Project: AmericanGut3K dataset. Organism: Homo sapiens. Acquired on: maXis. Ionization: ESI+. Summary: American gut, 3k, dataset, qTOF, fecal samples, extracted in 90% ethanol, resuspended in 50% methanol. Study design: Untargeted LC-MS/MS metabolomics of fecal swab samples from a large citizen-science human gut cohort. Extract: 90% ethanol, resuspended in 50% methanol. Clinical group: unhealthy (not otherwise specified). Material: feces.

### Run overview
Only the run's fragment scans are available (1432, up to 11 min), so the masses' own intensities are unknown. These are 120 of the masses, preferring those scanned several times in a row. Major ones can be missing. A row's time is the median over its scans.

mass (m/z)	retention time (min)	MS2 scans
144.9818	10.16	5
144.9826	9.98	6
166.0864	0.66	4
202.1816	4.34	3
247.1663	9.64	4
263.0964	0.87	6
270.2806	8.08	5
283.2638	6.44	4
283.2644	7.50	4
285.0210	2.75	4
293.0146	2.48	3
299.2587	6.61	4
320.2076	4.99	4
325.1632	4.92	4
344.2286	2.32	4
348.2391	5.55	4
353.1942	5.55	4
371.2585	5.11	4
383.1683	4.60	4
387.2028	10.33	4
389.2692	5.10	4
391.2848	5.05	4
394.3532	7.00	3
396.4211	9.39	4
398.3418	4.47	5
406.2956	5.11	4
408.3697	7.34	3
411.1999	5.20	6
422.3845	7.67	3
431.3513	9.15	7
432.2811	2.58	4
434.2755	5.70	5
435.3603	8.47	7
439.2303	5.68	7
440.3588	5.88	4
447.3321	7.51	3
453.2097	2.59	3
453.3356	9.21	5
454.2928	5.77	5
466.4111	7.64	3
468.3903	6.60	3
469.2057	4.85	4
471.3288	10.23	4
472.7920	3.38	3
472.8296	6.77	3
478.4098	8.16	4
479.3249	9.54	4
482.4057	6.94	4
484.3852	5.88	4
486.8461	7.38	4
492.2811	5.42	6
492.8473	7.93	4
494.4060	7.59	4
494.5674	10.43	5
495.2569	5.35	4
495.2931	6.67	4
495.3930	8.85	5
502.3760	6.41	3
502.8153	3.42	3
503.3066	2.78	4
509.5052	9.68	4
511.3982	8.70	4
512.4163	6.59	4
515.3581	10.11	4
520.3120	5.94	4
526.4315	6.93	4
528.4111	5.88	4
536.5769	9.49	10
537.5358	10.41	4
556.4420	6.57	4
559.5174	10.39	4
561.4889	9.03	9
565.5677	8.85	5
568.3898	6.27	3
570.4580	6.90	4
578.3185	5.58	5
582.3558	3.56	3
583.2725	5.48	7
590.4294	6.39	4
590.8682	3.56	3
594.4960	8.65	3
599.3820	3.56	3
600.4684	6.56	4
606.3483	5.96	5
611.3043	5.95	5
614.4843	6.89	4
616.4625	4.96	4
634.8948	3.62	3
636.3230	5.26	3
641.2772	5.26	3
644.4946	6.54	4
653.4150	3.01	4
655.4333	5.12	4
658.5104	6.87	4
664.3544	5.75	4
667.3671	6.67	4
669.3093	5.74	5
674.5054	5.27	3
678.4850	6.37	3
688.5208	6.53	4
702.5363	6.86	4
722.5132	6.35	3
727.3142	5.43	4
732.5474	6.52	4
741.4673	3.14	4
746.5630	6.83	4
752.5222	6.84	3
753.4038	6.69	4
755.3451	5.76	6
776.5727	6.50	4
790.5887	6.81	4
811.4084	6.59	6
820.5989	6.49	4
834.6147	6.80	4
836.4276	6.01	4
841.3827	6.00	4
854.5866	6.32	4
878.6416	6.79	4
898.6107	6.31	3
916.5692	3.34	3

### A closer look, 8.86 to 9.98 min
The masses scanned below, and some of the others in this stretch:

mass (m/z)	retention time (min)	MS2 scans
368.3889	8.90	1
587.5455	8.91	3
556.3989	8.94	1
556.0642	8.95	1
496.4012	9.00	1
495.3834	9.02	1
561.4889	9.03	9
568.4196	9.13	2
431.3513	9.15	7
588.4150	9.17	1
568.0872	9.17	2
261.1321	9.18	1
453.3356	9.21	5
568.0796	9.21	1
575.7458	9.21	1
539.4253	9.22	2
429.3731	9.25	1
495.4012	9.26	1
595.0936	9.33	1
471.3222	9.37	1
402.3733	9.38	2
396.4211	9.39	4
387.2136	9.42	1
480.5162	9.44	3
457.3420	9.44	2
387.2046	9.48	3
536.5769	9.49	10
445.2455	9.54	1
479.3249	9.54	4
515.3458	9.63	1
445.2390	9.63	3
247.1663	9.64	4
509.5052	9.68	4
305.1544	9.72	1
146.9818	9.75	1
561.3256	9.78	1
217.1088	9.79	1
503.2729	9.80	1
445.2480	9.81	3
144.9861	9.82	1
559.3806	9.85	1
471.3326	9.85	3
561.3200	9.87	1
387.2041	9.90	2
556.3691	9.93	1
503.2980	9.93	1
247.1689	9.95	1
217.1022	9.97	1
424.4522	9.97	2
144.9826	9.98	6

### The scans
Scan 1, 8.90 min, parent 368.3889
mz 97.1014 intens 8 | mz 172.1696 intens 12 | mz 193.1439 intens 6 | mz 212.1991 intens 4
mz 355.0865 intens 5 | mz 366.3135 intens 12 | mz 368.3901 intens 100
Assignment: Ion formula probably C24H50NO+. Confidence 0.73.
Possible structures for C24H49NO [M+H]+ (probability): 0.10 N-(3,6-diethyl-3,6-dimethyloctan-4-yl)-N-methylnonanamide, CCCCCCCCC(=O)N(C)C(CC(C)(CC)CC)C(C)(CC)CC; 0.03 N-(3,6-diethyl-3,6-dimethyloctan-4-yl)-N-pentylpentanamide, CCCCCN(C(=O)CCCC)C(CC(C)(CC)CC)C(C)(CC)CC; 0.87 none of these

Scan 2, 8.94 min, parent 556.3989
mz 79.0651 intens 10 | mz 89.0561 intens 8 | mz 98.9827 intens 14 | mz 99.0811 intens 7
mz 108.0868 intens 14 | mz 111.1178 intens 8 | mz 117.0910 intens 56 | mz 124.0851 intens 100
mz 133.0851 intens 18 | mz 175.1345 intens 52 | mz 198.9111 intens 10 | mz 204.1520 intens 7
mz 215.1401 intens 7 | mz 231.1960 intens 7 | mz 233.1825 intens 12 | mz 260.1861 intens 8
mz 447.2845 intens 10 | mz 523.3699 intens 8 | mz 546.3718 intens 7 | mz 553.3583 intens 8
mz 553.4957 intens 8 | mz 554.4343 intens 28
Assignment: Ion formula probably C34H54NO5+. A better scan would help confirm this. Much of the strong signal is not assigned to this ion.

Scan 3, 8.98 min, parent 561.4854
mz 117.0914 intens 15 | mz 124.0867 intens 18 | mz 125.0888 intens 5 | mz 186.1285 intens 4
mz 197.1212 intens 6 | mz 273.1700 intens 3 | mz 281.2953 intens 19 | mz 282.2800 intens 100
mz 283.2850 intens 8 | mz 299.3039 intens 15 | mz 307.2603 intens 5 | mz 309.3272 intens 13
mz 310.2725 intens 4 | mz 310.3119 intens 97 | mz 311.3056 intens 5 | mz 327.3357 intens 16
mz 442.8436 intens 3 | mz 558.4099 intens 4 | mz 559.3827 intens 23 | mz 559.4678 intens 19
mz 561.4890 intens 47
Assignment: Ion formula probably C36H65O4+. A better scan would help confirm this. Much of the strong signal is not assigned to this ion.

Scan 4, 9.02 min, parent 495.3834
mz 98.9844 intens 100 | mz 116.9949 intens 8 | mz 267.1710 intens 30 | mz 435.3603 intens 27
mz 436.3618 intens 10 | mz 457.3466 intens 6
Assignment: Ion formula probably C26H56O6P+. A better scan would help confirm this. Confidence 0.65.

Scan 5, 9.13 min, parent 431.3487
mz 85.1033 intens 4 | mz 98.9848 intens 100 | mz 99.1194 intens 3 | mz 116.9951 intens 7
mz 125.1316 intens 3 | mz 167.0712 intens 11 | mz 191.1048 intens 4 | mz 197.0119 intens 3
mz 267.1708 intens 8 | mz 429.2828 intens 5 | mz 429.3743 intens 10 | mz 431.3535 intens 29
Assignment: Ion formula probably C28H47O3+. A better scan would help confirm this. Much of the strong signal is not assigned to this ion.

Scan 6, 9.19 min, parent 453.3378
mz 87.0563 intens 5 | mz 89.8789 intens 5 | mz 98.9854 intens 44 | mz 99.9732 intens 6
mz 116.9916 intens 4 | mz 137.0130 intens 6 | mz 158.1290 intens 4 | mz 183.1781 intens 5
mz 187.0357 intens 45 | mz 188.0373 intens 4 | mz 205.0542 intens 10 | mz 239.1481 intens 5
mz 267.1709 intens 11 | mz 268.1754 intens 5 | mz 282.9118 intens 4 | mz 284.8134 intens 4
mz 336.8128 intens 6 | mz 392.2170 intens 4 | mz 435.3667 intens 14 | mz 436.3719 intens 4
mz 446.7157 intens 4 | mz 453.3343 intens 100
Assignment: Ion formula probably C30H45O3+. A better scan would help confirm this. Much of the strong signal is not assigned to this ion.

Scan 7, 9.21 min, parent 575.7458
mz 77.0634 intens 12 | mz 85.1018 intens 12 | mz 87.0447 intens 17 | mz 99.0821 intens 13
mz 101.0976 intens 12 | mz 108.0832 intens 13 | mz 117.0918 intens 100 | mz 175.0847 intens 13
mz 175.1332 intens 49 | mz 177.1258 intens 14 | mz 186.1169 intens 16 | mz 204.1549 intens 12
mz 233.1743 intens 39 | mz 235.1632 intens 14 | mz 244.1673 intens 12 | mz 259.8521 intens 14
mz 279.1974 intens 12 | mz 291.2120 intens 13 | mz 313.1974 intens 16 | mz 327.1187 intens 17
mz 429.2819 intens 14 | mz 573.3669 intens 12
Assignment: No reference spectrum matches. No formula scored well. Low-mass fragments fit 117.0918 C6H13O2+, 87.0447 C4H7O2+, 85.1018 C6H13+.

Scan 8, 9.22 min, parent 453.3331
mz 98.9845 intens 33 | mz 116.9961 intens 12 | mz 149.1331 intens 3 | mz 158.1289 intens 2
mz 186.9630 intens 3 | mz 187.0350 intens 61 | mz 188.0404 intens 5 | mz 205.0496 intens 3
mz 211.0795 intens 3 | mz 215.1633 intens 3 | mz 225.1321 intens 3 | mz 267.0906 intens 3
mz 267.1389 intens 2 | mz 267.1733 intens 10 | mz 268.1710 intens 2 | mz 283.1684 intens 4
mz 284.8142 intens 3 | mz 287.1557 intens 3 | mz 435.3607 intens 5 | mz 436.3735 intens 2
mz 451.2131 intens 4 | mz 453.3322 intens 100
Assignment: Ion formula probably C30H45O3+. A better scan would help confirm this. Much of the strong signal is not assigned to this ion.

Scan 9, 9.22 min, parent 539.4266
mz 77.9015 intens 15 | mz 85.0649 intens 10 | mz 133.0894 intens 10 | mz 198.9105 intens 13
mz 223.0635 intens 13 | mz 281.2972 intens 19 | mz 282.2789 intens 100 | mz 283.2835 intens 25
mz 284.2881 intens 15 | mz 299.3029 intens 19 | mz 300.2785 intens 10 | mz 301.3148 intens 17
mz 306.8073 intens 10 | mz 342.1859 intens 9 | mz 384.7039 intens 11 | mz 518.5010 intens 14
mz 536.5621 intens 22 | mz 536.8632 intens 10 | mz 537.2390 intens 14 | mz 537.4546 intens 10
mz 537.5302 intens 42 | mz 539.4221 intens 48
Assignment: Ion formula probably C30H60NaO6+. Another ion of the same compound would help confirm this. Much of the strong signal is not assigned to this ion.

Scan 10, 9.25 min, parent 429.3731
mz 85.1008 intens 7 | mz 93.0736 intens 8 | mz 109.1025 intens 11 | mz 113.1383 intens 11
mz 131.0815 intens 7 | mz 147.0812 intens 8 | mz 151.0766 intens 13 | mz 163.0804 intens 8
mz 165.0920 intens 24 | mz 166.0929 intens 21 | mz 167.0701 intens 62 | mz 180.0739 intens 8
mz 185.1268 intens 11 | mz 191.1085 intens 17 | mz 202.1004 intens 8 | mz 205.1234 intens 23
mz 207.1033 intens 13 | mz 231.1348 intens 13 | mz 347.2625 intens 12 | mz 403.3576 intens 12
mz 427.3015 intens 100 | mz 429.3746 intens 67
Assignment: Ion formula C29H49O2+; adduct and structure open. A better scan would help confirm this.

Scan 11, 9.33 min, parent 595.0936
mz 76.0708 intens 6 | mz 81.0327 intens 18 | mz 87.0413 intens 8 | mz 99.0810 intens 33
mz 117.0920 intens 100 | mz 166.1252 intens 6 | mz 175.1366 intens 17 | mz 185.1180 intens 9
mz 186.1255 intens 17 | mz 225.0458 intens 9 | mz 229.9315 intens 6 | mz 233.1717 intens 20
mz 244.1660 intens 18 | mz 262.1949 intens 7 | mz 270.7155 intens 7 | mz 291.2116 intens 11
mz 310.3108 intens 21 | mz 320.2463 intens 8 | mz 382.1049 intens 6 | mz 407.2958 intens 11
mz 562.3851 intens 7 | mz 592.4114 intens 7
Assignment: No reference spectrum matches. No formula scored well. Low-mass fragments fit 99.0810 C6H11O+.

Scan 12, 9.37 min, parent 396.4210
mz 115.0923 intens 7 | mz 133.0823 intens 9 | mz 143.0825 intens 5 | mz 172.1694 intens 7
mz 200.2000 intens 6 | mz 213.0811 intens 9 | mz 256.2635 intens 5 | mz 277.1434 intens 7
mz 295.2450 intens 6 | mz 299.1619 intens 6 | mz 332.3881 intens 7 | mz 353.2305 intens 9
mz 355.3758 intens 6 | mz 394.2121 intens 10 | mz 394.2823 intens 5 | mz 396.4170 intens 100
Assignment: Ion formula probably C26H54NO+. A better scan would help confirm this.

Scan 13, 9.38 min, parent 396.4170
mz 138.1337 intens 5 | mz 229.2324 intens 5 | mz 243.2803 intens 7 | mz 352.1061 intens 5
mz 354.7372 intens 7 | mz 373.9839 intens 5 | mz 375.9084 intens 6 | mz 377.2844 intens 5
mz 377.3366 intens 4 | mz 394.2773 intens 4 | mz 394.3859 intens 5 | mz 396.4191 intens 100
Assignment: Ion formula probably C26H54NO+. A better scan would help confirm this.

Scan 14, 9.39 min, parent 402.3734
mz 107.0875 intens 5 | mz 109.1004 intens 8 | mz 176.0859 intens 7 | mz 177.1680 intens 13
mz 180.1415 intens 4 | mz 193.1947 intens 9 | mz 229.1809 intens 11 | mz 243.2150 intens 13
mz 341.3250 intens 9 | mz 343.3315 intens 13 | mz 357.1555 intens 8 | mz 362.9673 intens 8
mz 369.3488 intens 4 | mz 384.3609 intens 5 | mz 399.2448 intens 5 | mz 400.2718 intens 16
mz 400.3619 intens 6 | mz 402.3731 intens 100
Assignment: Peaks explained: 384.3609 C27H46N+, 193.1947 C14H25+, 109.1004 C8H13+. Ion formula probably C27H48NO+.

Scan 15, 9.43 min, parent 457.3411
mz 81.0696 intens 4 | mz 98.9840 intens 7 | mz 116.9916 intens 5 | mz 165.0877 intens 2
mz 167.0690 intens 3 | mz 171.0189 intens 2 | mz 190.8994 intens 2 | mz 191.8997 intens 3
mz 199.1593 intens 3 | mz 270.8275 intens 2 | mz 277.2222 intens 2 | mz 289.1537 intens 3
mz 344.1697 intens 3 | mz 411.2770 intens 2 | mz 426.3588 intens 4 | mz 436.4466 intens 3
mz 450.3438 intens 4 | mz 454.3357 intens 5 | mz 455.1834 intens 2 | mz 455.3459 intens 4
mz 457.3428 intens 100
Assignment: Ion formula probably C28H45N2O3+. A better scan would help confirm this.

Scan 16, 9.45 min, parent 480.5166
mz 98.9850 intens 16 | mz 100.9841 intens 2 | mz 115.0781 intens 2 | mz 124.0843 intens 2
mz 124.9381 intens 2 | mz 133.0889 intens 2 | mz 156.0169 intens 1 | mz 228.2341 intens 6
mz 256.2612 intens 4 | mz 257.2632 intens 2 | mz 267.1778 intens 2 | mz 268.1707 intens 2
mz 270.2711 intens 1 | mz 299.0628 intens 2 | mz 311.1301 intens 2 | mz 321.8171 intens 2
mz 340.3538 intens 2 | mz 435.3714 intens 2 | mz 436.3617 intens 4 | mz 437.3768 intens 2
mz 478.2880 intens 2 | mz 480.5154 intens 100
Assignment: Ion formula probably C32H66NO+. A better scan would help confirm this.

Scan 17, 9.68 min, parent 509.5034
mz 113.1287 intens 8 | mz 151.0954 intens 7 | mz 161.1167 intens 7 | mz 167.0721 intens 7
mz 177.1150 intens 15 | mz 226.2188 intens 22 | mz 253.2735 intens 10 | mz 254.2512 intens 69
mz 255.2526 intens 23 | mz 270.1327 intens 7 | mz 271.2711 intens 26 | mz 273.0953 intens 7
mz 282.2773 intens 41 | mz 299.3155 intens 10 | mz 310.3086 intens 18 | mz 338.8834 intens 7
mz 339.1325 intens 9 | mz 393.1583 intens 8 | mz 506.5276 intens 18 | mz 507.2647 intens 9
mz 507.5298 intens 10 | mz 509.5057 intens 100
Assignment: Ion formula probably C32H65N2O2+. A better scan would help confirm this.

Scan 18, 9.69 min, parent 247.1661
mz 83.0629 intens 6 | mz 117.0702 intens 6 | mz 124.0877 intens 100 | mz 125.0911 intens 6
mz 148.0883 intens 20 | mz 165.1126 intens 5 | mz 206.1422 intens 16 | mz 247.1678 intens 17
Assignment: Ion formula C11H23N2O4+; adduct and structure open. A better scan would help confirm this. Confidence 0.92.

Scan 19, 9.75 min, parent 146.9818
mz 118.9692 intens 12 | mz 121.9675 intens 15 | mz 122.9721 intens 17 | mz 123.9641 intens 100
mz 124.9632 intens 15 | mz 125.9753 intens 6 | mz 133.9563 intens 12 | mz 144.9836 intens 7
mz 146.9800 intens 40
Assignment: Reads as inorganic or metal-containing ion. Confidence 0.80.

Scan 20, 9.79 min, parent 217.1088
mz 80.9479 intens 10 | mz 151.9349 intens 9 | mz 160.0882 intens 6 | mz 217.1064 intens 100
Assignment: Reads as inorganic or metal-containing ion. A better scan would help confirm this. Confidence 0.68.

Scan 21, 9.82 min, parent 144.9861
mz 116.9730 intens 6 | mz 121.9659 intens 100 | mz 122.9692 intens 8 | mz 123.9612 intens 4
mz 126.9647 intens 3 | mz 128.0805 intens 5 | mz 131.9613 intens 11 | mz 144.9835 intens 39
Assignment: Reads as inorganic or metal-containing ion. A better scan would help confirm this. Confidence 0.70.

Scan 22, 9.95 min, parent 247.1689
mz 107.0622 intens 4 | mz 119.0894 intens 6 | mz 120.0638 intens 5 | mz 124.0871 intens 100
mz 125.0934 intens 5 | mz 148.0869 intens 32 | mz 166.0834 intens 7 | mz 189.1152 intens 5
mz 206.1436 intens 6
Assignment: Ion formula probably C16H23O2+. Confidence 0.54.

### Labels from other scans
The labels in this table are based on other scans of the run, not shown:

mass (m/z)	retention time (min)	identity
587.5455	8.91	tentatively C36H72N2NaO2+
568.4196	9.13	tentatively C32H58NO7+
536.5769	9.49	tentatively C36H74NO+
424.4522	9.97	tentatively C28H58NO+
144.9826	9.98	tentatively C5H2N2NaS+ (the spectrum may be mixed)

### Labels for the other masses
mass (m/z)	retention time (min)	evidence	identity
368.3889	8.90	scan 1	tentatively C24H50NO+
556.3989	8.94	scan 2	tentatively C34H54NO5+ (the spectrum may be mixed)
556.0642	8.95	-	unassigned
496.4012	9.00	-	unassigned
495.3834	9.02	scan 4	tentatively C26H56O6P+
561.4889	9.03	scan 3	tentatively C36H65O4+ (the spectrum may be mixed)
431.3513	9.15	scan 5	tentatively C28H47O3+ (the spectrum may be mixed)
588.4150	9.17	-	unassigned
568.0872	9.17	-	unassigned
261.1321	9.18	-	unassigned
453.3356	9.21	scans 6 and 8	tentatively C30H45O3+ (the spectrum may be mixed)
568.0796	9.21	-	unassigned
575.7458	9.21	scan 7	unassigned
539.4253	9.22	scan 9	tentatively C30H60NaO6+ (the spectrum may be mixed)
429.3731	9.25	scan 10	probably C29H49O2+
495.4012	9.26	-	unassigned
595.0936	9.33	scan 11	unassigned
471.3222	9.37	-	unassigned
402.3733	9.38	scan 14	tentatively C27H48NO+
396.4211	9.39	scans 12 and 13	tentatively C26H54NO+
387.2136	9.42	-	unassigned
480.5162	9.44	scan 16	tentatively C32H66NO+
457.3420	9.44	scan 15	tentatively C28H45N2O3+
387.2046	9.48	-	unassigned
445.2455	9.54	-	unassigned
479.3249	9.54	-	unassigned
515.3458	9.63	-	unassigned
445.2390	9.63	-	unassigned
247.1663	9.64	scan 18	probably C11H23N2O4+
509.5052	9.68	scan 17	tentatively C32H65N2O2+
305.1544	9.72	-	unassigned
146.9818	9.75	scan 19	probably an inorganic or metal-containing ion
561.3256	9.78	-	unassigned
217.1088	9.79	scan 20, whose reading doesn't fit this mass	unassigned
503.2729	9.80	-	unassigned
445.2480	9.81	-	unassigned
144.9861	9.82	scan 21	probably an inorganic or metal-containing ion
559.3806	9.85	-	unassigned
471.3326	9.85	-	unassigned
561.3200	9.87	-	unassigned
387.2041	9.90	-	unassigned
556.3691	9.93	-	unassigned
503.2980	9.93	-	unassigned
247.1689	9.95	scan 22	tentatively C16H23O2+
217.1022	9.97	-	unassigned